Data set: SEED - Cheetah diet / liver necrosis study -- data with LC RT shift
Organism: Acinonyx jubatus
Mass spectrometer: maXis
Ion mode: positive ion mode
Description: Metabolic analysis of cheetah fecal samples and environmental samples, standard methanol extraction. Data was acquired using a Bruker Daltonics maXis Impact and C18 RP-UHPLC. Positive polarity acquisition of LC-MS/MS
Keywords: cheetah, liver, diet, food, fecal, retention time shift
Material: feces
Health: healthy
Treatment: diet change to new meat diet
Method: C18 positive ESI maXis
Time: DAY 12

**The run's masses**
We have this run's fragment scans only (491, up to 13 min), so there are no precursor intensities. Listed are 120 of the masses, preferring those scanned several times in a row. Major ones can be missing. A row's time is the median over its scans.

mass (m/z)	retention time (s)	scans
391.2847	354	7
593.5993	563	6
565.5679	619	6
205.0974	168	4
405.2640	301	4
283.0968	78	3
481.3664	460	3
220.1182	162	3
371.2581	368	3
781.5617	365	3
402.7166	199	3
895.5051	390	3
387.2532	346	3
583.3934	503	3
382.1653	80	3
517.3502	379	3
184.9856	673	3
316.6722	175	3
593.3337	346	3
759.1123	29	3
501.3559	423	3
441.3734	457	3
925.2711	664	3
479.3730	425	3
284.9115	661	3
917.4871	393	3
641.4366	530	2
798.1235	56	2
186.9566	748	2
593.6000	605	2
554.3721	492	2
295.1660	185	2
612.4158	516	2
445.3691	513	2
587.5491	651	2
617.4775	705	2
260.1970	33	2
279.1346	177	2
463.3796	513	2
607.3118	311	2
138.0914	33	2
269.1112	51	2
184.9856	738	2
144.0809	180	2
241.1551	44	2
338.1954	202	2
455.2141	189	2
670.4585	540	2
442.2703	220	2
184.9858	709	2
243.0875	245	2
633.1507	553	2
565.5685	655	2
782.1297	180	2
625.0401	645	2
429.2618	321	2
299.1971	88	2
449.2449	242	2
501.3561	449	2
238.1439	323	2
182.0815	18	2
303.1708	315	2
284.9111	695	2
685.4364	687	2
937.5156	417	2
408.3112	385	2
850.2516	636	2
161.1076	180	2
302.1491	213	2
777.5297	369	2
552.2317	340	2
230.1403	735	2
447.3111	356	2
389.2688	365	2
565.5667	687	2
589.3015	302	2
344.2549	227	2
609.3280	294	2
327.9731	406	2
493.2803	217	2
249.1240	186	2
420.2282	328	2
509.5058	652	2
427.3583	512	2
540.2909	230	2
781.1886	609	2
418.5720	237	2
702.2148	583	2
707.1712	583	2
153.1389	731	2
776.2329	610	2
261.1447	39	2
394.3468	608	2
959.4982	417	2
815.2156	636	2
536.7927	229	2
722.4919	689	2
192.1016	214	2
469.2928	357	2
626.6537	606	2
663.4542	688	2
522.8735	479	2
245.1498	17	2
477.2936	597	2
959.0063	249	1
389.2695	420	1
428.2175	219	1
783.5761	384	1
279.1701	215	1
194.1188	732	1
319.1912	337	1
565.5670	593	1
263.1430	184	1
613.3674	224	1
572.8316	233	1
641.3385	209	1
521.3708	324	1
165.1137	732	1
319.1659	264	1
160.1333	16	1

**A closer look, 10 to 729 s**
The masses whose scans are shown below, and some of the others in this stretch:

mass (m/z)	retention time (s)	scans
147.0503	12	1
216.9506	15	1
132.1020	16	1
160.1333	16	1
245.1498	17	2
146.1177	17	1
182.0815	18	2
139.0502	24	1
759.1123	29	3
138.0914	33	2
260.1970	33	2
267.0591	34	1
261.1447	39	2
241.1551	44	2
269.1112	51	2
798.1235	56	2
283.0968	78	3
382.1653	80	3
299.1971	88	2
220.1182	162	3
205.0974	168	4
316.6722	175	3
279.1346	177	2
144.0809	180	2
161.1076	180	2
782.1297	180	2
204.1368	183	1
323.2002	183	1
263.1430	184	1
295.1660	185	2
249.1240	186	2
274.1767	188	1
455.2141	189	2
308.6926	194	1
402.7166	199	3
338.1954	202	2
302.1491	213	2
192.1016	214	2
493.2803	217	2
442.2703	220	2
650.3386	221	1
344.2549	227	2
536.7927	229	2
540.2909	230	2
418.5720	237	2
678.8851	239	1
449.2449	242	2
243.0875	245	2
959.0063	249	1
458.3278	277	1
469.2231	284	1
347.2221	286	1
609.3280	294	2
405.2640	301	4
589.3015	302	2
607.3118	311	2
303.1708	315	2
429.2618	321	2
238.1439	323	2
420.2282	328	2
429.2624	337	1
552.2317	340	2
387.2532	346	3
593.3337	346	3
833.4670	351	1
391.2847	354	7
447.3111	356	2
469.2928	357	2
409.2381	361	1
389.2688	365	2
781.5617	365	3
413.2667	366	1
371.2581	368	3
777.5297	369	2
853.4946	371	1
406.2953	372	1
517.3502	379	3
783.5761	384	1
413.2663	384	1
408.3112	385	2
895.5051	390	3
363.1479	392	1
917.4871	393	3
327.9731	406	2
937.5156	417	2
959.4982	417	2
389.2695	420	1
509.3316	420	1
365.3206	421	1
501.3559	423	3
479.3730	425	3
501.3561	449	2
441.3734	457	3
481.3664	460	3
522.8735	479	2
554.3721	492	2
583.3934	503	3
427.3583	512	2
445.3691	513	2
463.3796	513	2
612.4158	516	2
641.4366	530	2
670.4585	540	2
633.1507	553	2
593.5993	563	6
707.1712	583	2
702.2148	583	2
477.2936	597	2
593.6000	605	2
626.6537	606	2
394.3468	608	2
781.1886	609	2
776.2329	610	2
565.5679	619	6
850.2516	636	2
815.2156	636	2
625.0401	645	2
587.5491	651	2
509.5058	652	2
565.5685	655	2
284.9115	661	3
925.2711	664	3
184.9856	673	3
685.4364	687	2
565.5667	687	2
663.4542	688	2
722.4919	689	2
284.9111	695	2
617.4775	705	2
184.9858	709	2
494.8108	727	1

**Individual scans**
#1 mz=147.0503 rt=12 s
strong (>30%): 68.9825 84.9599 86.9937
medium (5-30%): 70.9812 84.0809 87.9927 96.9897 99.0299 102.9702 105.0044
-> Neutral losses: C3H6 to 105.0044. No confident formula. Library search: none.

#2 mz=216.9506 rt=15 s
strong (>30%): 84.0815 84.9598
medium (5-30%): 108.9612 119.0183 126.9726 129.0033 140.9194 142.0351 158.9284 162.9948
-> Likely inorganic or metal-containing ion. A better scan would help confirm this. (p = 0.78)

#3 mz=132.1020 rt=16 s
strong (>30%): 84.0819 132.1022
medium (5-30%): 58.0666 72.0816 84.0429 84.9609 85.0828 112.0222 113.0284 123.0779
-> Neutral losses: C2H4O2 to 72.0816. Ion formula C6H14NO2+; adduct and structure open. A better scan would help confirm this.

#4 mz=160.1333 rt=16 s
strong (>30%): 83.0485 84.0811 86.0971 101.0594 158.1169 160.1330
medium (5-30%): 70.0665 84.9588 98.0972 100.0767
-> Neutral losses: C3H9N to 101.0594. Ion formula C8H18NO2+; adduct and structure open. A better scan would help confirm this. (p = 0.98)

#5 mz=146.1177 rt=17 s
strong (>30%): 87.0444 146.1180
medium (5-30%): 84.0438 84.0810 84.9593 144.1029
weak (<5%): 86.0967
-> Neutral losses: C3H9N to 87.0444. Assigned ions: 87.0444 C4H7O2+, 84.0810 C5H10N+. Tentatively Acetylcholine, CC(=O)OCC[N+](C)(C)C (C7H16NO2, [M]+). (p = 0.57).
Candidates for C7H16NO2 [M]+, with the chance of each:
- Acetylcholine, CC(=O)OCC[N+](C)(C)C (0.57)
- Deoxycarnitine, C[N+](C)(C)CCCC(=O)O (0.09)
- none of these (0.34)

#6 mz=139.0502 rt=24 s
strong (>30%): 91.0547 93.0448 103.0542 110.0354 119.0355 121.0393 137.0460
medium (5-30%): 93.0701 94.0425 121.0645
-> Neutral losses: H2O to 121.0393, CH2O2 to 93.0448. Assigned ions: 121.0393 C6H5N2O+, 93.0448 C5H5N2+. Tentatively Urocanic acid, O=C(O)C=Cc1cnc[nH]1 (C6H6N2O2, [M+H]+). Some main peaks are unassigned, so the spectrum may be mixed.

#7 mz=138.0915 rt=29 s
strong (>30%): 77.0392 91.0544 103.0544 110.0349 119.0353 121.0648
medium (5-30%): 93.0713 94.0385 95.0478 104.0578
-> Neutral losses: NH3 to 121.0648, H2O + NH3 to 103.0544. Peaks explained: 121.0648 C8H9O+, 103.0544 C8H7+, 91.0544 C7H7+. Ion formula C8H12NO+; adduct and structure open.

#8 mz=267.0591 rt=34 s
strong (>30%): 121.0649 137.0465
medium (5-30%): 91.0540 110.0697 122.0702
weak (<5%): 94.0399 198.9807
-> No confident formula. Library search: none.

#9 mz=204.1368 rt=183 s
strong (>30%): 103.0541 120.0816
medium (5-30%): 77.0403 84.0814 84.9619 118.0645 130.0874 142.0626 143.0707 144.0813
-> Small ions: 144.0813 C10H10N+, 103.0541 C8H7+, 84.0814 C5H10N+. Often a marker: 84.0814 (lysine or pipecolate immonium); isomers are possible. No confident formula. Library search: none.

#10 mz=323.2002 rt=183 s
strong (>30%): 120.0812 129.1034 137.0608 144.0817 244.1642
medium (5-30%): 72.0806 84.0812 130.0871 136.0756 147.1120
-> Small ions: 130.0871 C6H12NO2+, 120.0812 C8H10N+, 84.0812 C5H10N+, 72.0806 C4H10N+. Often a marker: 120.0812 (phenylalanine immonium), 84.0812 (lysine or pipecolate immonium); isomers are possible. No confident formula. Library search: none.

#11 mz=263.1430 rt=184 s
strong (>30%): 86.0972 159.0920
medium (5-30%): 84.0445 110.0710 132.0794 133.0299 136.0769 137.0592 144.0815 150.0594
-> Fragment formulas: 159.0920 C10H11N2+, 150.0594 C5H12NO2S+, 144.0815 C10H10N+, 137.0592 C8H9O2+, 86.0972 C5H12N+, 84.0445 C4H6NO+. [M+H]+ of C11H22N2O3S; a weak lead is H-Ile-Met-OH, CCC(C)C(N)C(=O)NC(CCSC)C(=O)O or something close to it. (p = 0.53)

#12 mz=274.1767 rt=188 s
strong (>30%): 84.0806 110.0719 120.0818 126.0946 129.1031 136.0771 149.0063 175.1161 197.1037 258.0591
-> Small ions: 84.0806 C5H10N+. Often a marker: 84.0806 (lysine or pipecolate immonium); isomers are possible. No confident formula. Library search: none.

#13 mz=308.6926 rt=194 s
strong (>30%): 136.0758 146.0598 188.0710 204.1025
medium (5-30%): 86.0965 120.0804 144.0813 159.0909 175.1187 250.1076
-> Small ions: 86.0965 C5H12N+. Often a marker: 86.0965 (leucine or isoleucine immonium); isomers are possible. No confident formula. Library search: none.

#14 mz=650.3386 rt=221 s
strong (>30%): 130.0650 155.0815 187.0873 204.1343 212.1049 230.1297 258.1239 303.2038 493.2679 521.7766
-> Small ions: 155.0815 C7H11N2O2+, 130.0650 C9H8N+. Often a marker: 130.0650 (indole methylene); isomers are possible. No confident formula. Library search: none.

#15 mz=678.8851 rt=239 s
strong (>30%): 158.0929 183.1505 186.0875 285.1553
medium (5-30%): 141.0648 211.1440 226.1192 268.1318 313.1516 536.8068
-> Small ions: 158.0929 C6H12N3O2+. No confident formula. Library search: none.

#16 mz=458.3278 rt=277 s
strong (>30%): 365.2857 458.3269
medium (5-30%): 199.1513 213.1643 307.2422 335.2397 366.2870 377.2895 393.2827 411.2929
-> Fragment formulas: 365.2857 C26H37O+, 307.2422 C23H31+, 213.1643 C16H21+. Best ion formula, uncertain: C28H44NO4+.

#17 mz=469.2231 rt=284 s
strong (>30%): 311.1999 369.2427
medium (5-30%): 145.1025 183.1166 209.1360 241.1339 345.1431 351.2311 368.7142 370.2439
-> Fragments: 369.2427 C24H33O3+, 351.2311 C24H31O2+, 311.1999 C21H27O2+. Best ion formula, uncertain: C27H33O7+. (p = 0.79)

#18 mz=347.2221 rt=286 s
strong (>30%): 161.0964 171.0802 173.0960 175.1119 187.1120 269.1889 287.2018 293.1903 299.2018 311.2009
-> Neutral losses: 2 H2O to 311.2009, 3 H2O to 293.1903, C2H4O2 to 287.2018. C21H31O4+; most likely C21H30O4 as [M+H]+. No structure assigned. (p = 0.96). Likely class: Steroids and steroid derivatives.
Candidates for C21H30O4 [M+H]+, with the chance of each:
- 17alpha-hydroxy-5alpha-pregnan-3,11,20-trione, CC(=O)C1(O)CCC2C3CCC4CC(=O)CCC4(C)C3C(=O)CC21C (0.13)
- CC(=O)C1(O)CCC2C3C(=O)C=C4CC(O)CCC4(C)C3CCC21C (0.04)
- CC(=O)OC1CCC2(C)C3CCC4(C)C(=O)CCC4C3CC3OC32C1 (0.03)
- none of these (0.80)

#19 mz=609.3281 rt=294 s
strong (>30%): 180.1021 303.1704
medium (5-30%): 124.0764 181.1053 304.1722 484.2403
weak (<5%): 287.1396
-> Assigned product ions: 303.1704 C17H23N2O3+, 287.1396 C16H19N2O3+, 180.1021 C10H14NO2+, 124.0764 C7H10NO+. C33H45N4O7+; most likely C33H44N4O7 as [M+H]+. No structure assigned. (p = 0.87) Likely class: Tetrapyrroles and derivatives.

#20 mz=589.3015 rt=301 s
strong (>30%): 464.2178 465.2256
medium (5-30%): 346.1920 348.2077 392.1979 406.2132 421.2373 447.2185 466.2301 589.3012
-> Fragments: 464.2178 C26H30N3O5+, 421.2373 C27H33O4+. C33H41N4O6+; most likely C33H40N4O6 as [M+H]+. No structure assigned. (p = 0.87).
Candidates for C33H40N4O6 [M+H]+, with the chance of each:
- CC=C1C(=CC2=NC(=Cc3[nH]c(CC4NC(=O)C(CC)=C4C)c(C)c3CCC(=O)O)C(CCC(=O)O)=C2C)NC(=O)C1C (in silico) (0.13)
- none of these (0.87)

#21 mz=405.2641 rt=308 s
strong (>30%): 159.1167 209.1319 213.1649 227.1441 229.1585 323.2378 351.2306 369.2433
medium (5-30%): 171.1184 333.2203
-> Neutral losses: 2 H2O to 369.2433. Assigned product ions: 369.2433 C24H33O3+, 323.2378 C23H31O+, 213.1649 C16H21+. C24H37O5+; most likely C24H36O5 as [M+H]+. No structure assigned. (p = 0.90). Likely class: Steroids and steroid derivatives.
Candidates for C24H36O5 [M+H]+, with the chance of each:
- 7beta-hydroxy-3,12-dioxo-5beta-cholan-24-oate, CC(CCC(=O)O)C1CCC2C3C(O)CC4CC(=O)CCC4(C)C3CC(=O)C12C (0.10)
- none of these (0.90)

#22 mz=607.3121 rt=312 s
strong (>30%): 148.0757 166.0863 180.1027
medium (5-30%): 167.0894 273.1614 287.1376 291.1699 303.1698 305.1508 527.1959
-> Assigned product ions: 180.1027 C10H14NO2+, 166.0863 C9H12NO2+. C33H43N4O7+; most likely C33H42N4O7 as [M+H]+. No structure assigned. (p = 0.70)

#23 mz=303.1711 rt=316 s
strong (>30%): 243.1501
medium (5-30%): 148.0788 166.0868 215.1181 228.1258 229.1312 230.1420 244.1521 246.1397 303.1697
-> Neutral losses: C2H4O2 to 243.1501. Fragment formulas: 243.1501 C15H19N2O+, 215.1181 C13H15N2O+. [M+H]+ of C17H22N2O3; a weak lead is CCC1=C(C)C(=O)NC1=Cc1[nH]c(C)c(CCC(=O)O)c1C or something close to it. (p = 0.51).
Candidates for C17H22N2O3 [M+H]+, with the chance of each:
- CCC1=C(C)C(=O)NC1=Cc1[nH]c(C)c(CCC(=O)O)c1C (0.20)
- CCC1=C(CC)C(=Cc2[nH]cc(CCC(=O)O)c2C)NC1=O (0.04)
- CCC1=C(C)C(=O)NC1=Cc1cc(C)c(CCCC(=O)O)[nH]1 (0.03)
- none of these (0.73)

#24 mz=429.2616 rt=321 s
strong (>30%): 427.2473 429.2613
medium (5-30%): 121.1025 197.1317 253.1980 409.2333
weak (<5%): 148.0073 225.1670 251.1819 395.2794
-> Best ion formula, uncertain: C24H38NaO5+.

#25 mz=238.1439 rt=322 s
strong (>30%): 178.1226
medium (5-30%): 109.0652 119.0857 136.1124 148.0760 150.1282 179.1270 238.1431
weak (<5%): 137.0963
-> Neutral losses: C2H4O2 to 178.1226. Assigned product ions: 178.1226 C11H16NO+, 150.1282 C10H16N+, 148.0760 C9H10NO+, 136.1124 C9H14N+, 119.0857 C9H11+, 109.0652 C7H9O+. C13H20NO3+; most likely C13H19NO3 as [M+H]+. No structure assigned. (p = 0.86)

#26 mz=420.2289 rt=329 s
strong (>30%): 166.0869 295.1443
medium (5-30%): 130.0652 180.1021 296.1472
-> Fragment formulas: 295.1443 C18H19N2O2+, 180.1021 C10H14NO2+, 166.0869 C9H12NO2+, 130.0652 C9H8N+. Best ion formula, uncertain: C25H30N3O3+. (p = 0.61)

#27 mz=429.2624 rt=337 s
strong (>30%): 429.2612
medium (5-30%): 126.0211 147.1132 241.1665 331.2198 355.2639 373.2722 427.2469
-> Fragment formulas: 373.2722 C22H38NaO3+, 355.2639 C24H35O2+. C24H38NaO5+; most likely C24H38O5 as [M+Na]+. No structure assigned.

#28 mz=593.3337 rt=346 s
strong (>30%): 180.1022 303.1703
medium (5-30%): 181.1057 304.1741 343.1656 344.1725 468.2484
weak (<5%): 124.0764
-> Fragments: 468.2484 C26H34N3O5+, 343.1656 C19H23N2O4+, 303.1703 C17H23N2O3+, 180.1022 C10H14NO2+, 124.0764 C7H10NO+. Tentatively Urobilinogen, CCC1=C(C)C(Cc2[nH]c(Cc3[nH]c(CC4NC(=O)C(C)=C4CC)c(C)c3CCC(=O)O)c(CCC(=O)O)c2C)NC1=O (C33H44N4O6, [M+H]+). (p = 0.65).
Candidates for C33H44N4O6 [M+H]+, with the chance of each:
- Urobilinogen, CCC1=C(C)C(Cc2[nH]c(Cc3[nH]c(CC4NC(=O)C(C)=C4CC)c(C)c3CCC(=O)O)c(CCC(=O)O)c2C)NC1=O (0.65)
- CCC1=C(C)C(Cc2[nH]c(Cc3[nH]c(CC4NC(=O)C(CC)=C4C)c(C)c3CCC(=O)O)c(CCC(=O)O)c2C)NC1=O (0.06)
- none of these (0.29)

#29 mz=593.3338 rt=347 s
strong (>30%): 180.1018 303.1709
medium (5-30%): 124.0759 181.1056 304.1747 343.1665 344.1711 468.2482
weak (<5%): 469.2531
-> Assigned ions: 303.1709 C17H23N2O3+, 180.1018 C10H14NO2+. Tentatively Urobilinogen, CCC1=C(C)C(Cc2[nH]c(Cc3[nH]c(CC4NC(=O)C(C)=C4CC)c(C)c3CCC(=O)O)c(CCC(=O)O)c2C)NC1=O (C33H44N4O6, [M+H]+). (p = 0.65). Likely class: Tetrapyrroles and derivatives.
Candidates for C33H44N4O6 [M+H]+, with the chance of each:
- Urobilinogen, CCC1=C(C)C(Cc2[nH]c(Cc3[nH]c(CC4NC(=O)C(C)=C4CC)c(C)c3CCC(=O)O)c(CCC(=O)O)c2C)NC1=O (0.65)
- CCC1=C(C)C(Cc2[nH]c(Cc3[nH]c(CC4NC(=O)C(CC)=C4C)c(C)c3CCC(=O)O)c(CCC(=O)O)c2C)NC1=O (0.06)
- none of these (0.29)

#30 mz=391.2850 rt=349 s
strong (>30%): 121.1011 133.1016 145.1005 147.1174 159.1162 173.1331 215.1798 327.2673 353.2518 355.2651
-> Neutral losses: 2 H2O to 355.2651. Assigned ions: 355.2651 C24H35O2+, 327.2673 C23H35O+, 215.1798 C16H23+, 159.1162 C12H15+, 147.1174 C11H15+, 145.1005 C11H13+. C24H39O4+; most likely C24H38O4 as [M+H]+. No structure assigned. (p = 0.82)

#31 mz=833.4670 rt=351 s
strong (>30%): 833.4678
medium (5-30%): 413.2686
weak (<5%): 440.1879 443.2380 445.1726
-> Best ion formula, uncertain: C43H70NaO14+. A better scan would help confirm this. (p = 0.82)

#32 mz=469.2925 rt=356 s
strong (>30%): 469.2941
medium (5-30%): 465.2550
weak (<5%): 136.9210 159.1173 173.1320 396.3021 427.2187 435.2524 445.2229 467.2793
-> Best ion formula, uncertain: C27H42NaO5+. A better scan would help confirm this.

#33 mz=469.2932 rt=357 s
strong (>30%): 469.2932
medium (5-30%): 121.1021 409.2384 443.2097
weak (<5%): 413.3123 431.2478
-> Best ion formula, uncertain: C27H42NaO5+. A better scan would help confirm this.

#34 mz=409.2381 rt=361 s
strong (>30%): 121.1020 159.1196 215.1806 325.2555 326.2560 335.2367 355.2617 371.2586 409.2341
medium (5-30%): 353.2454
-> Neutral losses: C2H2O3 to 335.2367. No confident formula. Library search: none.

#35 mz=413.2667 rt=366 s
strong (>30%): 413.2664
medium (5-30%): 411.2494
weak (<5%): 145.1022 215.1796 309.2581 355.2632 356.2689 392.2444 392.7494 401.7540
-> Peaks explained: 355.2632 C24H35O2+, 309.2581 C23H33+, 215.1796 C16H23+. Ion formula C24H38NaO4+; adduct and structure open.

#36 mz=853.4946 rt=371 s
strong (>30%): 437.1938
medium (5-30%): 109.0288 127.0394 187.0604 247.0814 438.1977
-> Assigned product ions: 247.0814 C10H15O7+, 187.0604 C8H11O5+, 127.0394 C6H7O3+, 109.0288 C6H5O2+. Ion formula C45H73O15+; adduct and structure open.

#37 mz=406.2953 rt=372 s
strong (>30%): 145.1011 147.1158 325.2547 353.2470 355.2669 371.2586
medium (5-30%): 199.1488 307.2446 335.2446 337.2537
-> Neutral losses: H2O + NH3 to 371.2586. Fragment formulas: 371.2586 C24H35O3+, 353.2470 C24H33O2+, 145.1011 C11H13+. C24H40NO4+; most likely C24H36O4 as [M+NH4]+. No structure assigned.

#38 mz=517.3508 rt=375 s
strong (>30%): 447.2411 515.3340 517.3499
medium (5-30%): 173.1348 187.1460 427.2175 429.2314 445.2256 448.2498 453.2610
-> Best ion formula, uncertain: C29H50NaO6+. A better scan would help confirm this.

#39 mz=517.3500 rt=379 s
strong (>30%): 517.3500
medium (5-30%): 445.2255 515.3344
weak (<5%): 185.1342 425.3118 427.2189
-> Best ion formula, uncertain: C29H50NaO6+.

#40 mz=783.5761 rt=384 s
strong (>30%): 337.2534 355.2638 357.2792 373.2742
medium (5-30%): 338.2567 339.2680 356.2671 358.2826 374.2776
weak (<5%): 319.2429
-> Fragment formulas: 357.2792 C24H37O2+, 355.2638 C24H35O2+. [M+H]+ of C48H78O8; a weak lead is CC(CCC(=O)O)C1CCC2C3C(O)CC4CC(OC(=O)CCC(C)C5CCC6C7C(O)CC8CC(O)CCC8(C)C7CC(O)C56C)CCC4(C)C3CCC12C or something close to it. (p = 0.52).
Candidates for C48H78O8 [M+H]+, with the chance of each:
- CC(CCC(=O)O)C1CCC2C3C(O)CC4CC(OC(=O)CCC(C)C5CCC6C7C(O)CC8CC(O)CCC8(C)C7CC(O)C56C)CCC4(C)C3CCC12C (0.38)
- CC(CCC(=O)OC1CCC2(C)C(C1)CC(O)C1C2CC(O)C2(C)C(C(C)CCC(=O)O)CCC12)C1CCC2C3CCC4CC(O)CCC4(C)C3CC(O)C12C (0.10)
- CC(CCC(=O)OC1CCC2(C)C(C1)CC(O)C1C2CC(O)C2(C)C(C(C)CCC(=O)O)CCC12)C1CCC2C3C(O)CC4CC(O)CCC4(C)C3CCC12C (0.07)
- none of these (0.45)

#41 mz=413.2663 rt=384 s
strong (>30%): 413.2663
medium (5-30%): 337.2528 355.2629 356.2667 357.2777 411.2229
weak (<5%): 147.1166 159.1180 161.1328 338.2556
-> Assigned ions: 355.2629 C24H35O2+, 337.2528 C24H33O+, 161.1328 C12H17+, 159.1180 C12H15+, 147.1166 C11H15+. C24H38NaO4+; most likely C24H38O4 as [M+Na]+. No structure assigned. (p = 0.95)

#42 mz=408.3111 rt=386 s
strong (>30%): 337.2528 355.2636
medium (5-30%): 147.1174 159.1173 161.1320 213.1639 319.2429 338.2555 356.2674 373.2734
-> Appears at about the same time as scan 41, and together they fit one molecule, C24H38O4, as [M+Na]+ there and [M+NH4]+ here. Neutral losses: H2O + NH3 to 373.2734. Assigned product ions: 373.2734 C24H37O3+, 355.2636 C24H35O2+, 337.2528 C24H33O+, 319.2429 C24H31+, 213.1639 C16H21+, 161.1320 C12H17+. [M+NH4]+ of C24H38O4; a weak lead is 7alpha-hydroxy-3-oxo-5beta-cholan-24-oate, CC(CCC(=O)O)C1CCC2C3C(O)CC4CC(=O)CCC4(C)C3CCC12C or something close to it. (p = 0.67).
Candidates for C24H38O4 [M+NH4]+, with the chance of each:
- 7alpha-hydroxy-3-oxo-5beta-cholan-24-oate, CC(CCC(=O)O)C1CCC2C3C(O)CC4CC(=O)CCC4(C)C3CCC12C (0.40)
- 12alpha-hydroxy-3-oxo-5beta-cholan-24-oate, CC(CCC(=O)O)C1CCC2C3CCC4CC(=O)CCC4(C)C3CC(O)C12C (0.24)
- 3beta-Hydroxy-11-oxo-5beta-cholan-24-oic Acid, CC(CCC(=O)O)C1CCC2C3CCC4CC(O)CCC4(C)C3C(=O)CC12C (0.06)
- CC(CCC(=O)O)C1CCC2C3CC(=O)C4CC(O)CCC4(C)C3CCC12C (0.05)
- none of these (0.25)

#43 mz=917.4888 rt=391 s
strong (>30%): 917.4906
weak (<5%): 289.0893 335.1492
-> Best ion formula, uncertain: C47H74NaO16+. A better scan would help confirm this. (p = 0.77)

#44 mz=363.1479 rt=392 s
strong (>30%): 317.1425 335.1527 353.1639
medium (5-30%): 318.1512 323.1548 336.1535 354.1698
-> Neutral losses: CO to 335.1527, CH2O2 to 317.1425. No confident formula. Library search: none.

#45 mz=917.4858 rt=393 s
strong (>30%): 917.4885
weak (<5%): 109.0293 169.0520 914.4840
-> Best ion formula, uncertain: C47H74NaO16+. A better scan would help confirm this. (p = 0.74)

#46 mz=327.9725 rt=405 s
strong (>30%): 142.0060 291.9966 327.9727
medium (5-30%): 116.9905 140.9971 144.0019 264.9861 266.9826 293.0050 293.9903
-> Neutral losses: HCl to 291.9966. Peaks explained: 291.9966 C9H5ClF6NO+, 264.9861 C8H4ClF6O+, 142.0060 C6H5ClNO+. C9H6Cl2F6NO+; most likely C9H5Cl2F6NO as [M+H]+. No structure assigned. (p = 0.89).
Candidates for C9H5Cl2F6NO [M+H]+, with the chance of each:
- 2,5-dichloro-4-(1,1,2,3,3,3-hexafluoropropoxy)aniline, Nc1cc(Cl)c(OC(F)(F)C(F)C(F)(F)F)cc1Cl (0.48)
- Nc1c(Cl)cc(OC(F)(F)C(F)C(F)(F)F)cc1Cl (in silico) (0.03)
- none of these (0.49)

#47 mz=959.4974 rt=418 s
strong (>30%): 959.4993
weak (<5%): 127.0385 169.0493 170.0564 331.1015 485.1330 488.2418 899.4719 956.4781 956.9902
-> Ion formula C49H76NaO17+; adduct and structure open. This ion alone may not settle the call.

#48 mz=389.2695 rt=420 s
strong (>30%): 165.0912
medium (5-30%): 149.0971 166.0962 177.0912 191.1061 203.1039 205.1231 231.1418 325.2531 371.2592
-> Neutral losses: H2O to 371.2592, CH2O2 + H2O to 325.2531. Assigned product ions: 205.1231 C13H17O2+, 165.0912 C10H13O2+. C24H37O4+; most likely C24H36O4 as [M+H]+. No structure assigned. (p = 0.86).
Candidates for C24H36O4 [M+H]+, with the chance of each:
- CC(=CCCC(C)CCCC1(C)CCc2c(C)c(O)c(C)c(C)c2O1)C(=O)O (in silico) (0.15)
- CCCCCCCC=CC1(C)CCc2c(C)c(OCC(=O)O)c(C)c(C)c2O1 (0.09)
- none of these (0.76)

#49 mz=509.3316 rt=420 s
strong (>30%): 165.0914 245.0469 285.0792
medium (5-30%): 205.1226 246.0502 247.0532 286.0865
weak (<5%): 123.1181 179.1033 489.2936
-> Fragment formulas: 285.0792 C13H17O5S+, 205.1226 C13H17O2+, 165.0914 C10H13O2+. C29H49O5S+; most likely C29H48O5S as [M+H]+. No structure assigned. (p = 0.87).
Candidates for C29H48O5S [M+H]+, with the chance of each:
- Cc1c(C)c2c(c(C)c1OS(=O)(=O)O)CCC(C)(C=CCC(C)CCCC(C)CCCC(C)C)O2 (in silico) (0.10)
- none of these (0.90)

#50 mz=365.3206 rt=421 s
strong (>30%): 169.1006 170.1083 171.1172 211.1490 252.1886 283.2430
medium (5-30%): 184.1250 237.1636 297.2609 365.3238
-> Assigned product ions: 283.2430 C21H31+, 237.1636 C18H21+, 211.1490 C16H19+, 171.1172 C13H15+, 169.1006 C13H13+. Best ion formula, uncertain: C27H41+. (p = 0.75).
Candidates, with the chance of each:
- Cc1cc2c(c3c1C(C(C)CCCC(C)C)CC3)CCC1CC(O)CCC21C as [M+H-H2O]+ (0.09)
- Cc1c2c(cc3c1CCC1(C)C3CCC1C(C)CCCC(C)C)C=CCC2 as [M+H]+ (0.05)
- none of these (0.86)

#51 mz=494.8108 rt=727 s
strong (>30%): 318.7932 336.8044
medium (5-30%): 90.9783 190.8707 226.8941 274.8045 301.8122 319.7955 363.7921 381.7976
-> Likely inorganic or metal-containing ion. (p = 0.65)

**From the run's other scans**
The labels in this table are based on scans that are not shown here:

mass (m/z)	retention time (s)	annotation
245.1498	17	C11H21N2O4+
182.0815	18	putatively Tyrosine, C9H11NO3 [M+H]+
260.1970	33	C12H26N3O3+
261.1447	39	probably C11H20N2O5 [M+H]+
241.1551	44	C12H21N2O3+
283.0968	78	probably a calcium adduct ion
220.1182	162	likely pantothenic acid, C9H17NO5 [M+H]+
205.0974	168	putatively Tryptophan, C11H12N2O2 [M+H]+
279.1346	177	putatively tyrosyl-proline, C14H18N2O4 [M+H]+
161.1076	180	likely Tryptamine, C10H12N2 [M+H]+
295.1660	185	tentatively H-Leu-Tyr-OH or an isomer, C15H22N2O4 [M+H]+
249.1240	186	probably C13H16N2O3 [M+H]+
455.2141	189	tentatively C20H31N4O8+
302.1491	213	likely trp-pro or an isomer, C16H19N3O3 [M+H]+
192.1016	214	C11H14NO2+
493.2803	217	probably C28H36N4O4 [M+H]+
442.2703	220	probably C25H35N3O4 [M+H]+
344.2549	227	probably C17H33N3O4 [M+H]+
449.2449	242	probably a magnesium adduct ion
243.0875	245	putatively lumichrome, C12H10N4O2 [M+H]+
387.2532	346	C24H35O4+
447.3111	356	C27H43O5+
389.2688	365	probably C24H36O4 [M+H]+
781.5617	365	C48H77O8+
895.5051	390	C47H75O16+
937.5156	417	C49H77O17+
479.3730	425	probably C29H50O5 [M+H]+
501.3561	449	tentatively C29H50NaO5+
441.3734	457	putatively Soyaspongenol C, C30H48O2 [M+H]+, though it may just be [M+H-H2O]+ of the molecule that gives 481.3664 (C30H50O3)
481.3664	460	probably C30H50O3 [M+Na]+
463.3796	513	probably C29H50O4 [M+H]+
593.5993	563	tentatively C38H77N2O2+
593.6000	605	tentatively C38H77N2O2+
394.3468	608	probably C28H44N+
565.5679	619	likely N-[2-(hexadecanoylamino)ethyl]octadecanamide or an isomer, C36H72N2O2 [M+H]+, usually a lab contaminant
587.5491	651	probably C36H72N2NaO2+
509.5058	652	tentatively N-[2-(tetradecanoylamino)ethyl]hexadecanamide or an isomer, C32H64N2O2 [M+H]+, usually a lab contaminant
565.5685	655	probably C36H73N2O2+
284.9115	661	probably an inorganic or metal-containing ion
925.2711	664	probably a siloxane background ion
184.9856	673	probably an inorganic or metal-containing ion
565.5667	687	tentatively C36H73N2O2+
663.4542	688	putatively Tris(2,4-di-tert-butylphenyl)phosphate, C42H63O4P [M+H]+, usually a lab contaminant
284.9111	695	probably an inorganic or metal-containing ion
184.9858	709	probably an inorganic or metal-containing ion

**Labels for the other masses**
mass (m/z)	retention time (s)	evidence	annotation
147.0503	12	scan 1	unknown
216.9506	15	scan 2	probably an inorganic or metal-containing ion
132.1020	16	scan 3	probably C6H14NO2+
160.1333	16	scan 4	probably C8H18NO2+
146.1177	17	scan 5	tentatively Acetylcholine, C7H16NO2 [M]+
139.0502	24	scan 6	tentatively Urocanic acid, C6H6N2O2 [M+H]+ (the spectrum may be mixed)
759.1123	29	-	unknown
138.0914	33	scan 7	probably C8H12NO+
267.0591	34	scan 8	unknown
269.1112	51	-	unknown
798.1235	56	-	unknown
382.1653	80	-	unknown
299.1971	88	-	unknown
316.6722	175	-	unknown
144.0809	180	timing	probably [M+H-NH3]+ of the molecule that gives 161.1076 (likely Tryptamine)
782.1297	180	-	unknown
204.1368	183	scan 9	unknown
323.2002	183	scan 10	unknown
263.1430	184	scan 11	tentatively H-Ile-Met-OH or an isomer, C11H22N2O3S [M+H]+
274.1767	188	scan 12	unknown
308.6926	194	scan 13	unknown
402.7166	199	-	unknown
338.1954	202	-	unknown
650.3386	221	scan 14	unknown
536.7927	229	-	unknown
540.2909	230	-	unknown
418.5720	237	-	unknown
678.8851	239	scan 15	unknown
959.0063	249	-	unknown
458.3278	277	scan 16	tentatively C28H44NO4+
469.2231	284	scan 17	tentatively C27H33O7+
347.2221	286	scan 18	probably C21H30O4 [M+H]+
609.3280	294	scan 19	probably C33H44N4O7 [M+H]+
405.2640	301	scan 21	probably C24H36O5 [M+H]+
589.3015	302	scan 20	probably C33H40N4O6 [M+H]+
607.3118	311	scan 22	probably C33H42N4O7 [M+H]+
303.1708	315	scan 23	tentatively CCC1=C(C)C(=O)NC1=Cc1[nH]c(C)c(CCC(=O)O)c1C or an isomer, C17H22N2O3 [M+H]+
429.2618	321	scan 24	tentatively C24H38NaO5+
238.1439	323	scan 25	probably C13H19NO3 [M+H]+
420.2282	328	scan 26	tentatively C25H30N3O3+
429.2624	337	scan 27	probably C24H38O5 [M+Na]+
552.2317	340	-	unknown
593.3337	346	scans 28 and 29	tentatively Urobilinogen, C33H44N4O6 [M+H]+
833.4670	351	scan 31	tentatively C43H70NaO14+
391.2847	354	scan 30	probably C24H38O4 [M+H]+
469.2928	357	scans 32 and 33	tentatively C27H42NaO5+
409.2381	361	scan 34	unknown
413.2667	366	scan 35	probably C24H38NaO4+
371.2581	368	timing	probably [M+H-H2O]+ of the molecule that gives 406.2953 (C24H36O4)
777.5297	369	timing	probably [2M+H]+ of the molecule that gives 406.2953 (C24H36O4)
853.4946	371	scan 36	probably C45H73O15+
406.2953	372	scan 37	probably C24H36O4 [M+NH4]+
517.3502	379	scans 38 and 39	tentatively C29H50NaO6+
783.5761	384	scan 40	tentatively CC(CCC(=O)O)C1CCC2C3C(O)CC4CC(OC(=O)CCC(C)C5CCC6C7C(O)CC8CC(O)CCC8(C)C7CC(O)C56C)CCC4(C)C3CCC12C or an isomer, C48H78O8 [M+H]+
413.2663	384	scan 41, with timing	probably [M+Na]+ of the molecule that gives 408.3112 (tentatively 7alpha-hydroxy-3-oxo-5beta-cholan-24-oate or an isomer)
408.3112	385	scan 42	tentatively 7alpha-hydroxy-3-oxo-5beta-cholan-24-oate or an isomer, C24H38O4 [M+NH4]+
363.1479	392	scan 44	unknown
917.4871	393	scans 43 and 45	tentatively C47H74NaO16+
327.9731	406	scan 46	probably C9H5Cl2F6NO [M+H]+
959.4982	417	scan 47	probably C49H76NaO17+
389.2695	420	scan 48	probably C24H36O4 [M+H]+
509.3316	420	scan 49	probably C29H48O5S [M+H]+
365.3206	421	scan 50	tentatively C27H41+
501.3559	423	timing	probably [M+Na]+ of the molecule that gives 479.3730 (C29H50O5)
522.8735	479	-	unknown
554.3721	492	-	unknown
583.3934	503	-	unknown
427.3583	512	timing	probably [M+H-2H2O]+ of the molecule that gives 463.3796 (C29H50O4)
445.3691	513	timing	probably [M+H-H2O]+ of the molecule that gives 463.3796 (C29H50O4)
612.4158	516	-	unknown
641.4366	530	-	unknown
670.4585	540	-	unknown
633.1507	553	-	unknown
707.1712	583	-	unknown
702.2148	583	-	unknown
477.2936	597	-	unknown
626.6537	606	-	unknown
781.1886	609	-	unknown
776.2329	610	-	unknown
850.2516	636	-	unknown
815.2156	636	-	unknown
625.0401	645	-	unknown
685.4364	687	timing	probably [M+Na]+ of the molecule that gives 663.4542 (putatively Tris(2,4-di-tert-butylphenyl)phosphate), usually a lab contaminant
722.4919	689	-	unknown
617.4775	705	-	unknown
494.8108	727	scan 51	probably an inorganic or metal-containing ion

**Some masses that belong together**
- At 180 s, 2 masses probably come from one molecule, likely Tryptamine (C10H12N2): 161.1076 [M+H]+ and 144.0809 [M+H-NH3]+.
- At 372 s, 3 masses probably come from one molecule, C24H36O4: 406.2953 [M+NH4]+, 371.2581 [M+H-H2O]+ and 777.5297 [2M+H]+.
- At 385 s, 2 masses probably come from one molecule, tentatively 7alpha-hydroxy-3-oxo-5beta-cholan-24-oate or an isomer (C24H38O4): 408.3112 [M+NH4]+ and 413.2663 [M+Na]+.
- At 425 s, 2 masses probably come from one molecule, C29H50O5: 479.3730 [M+H]+ and 501.3559 [M+Na]+.
- At 513 s, 3 masses probably come from one molecule, C29H50O4: 463.3796 [M+H]+, 445.3691 [M+H-H2O]+ and 427.3583 [M+H-2H2O]+.
- At 688 s, 2 masses probably come from one molecule, putatively Tris(2,4-di-tert-butylphenyl)phosphate (C42H63O4P), usually a lab contaminant: 663.4542 [M+H]+ and 685.4364 [M+Na]+.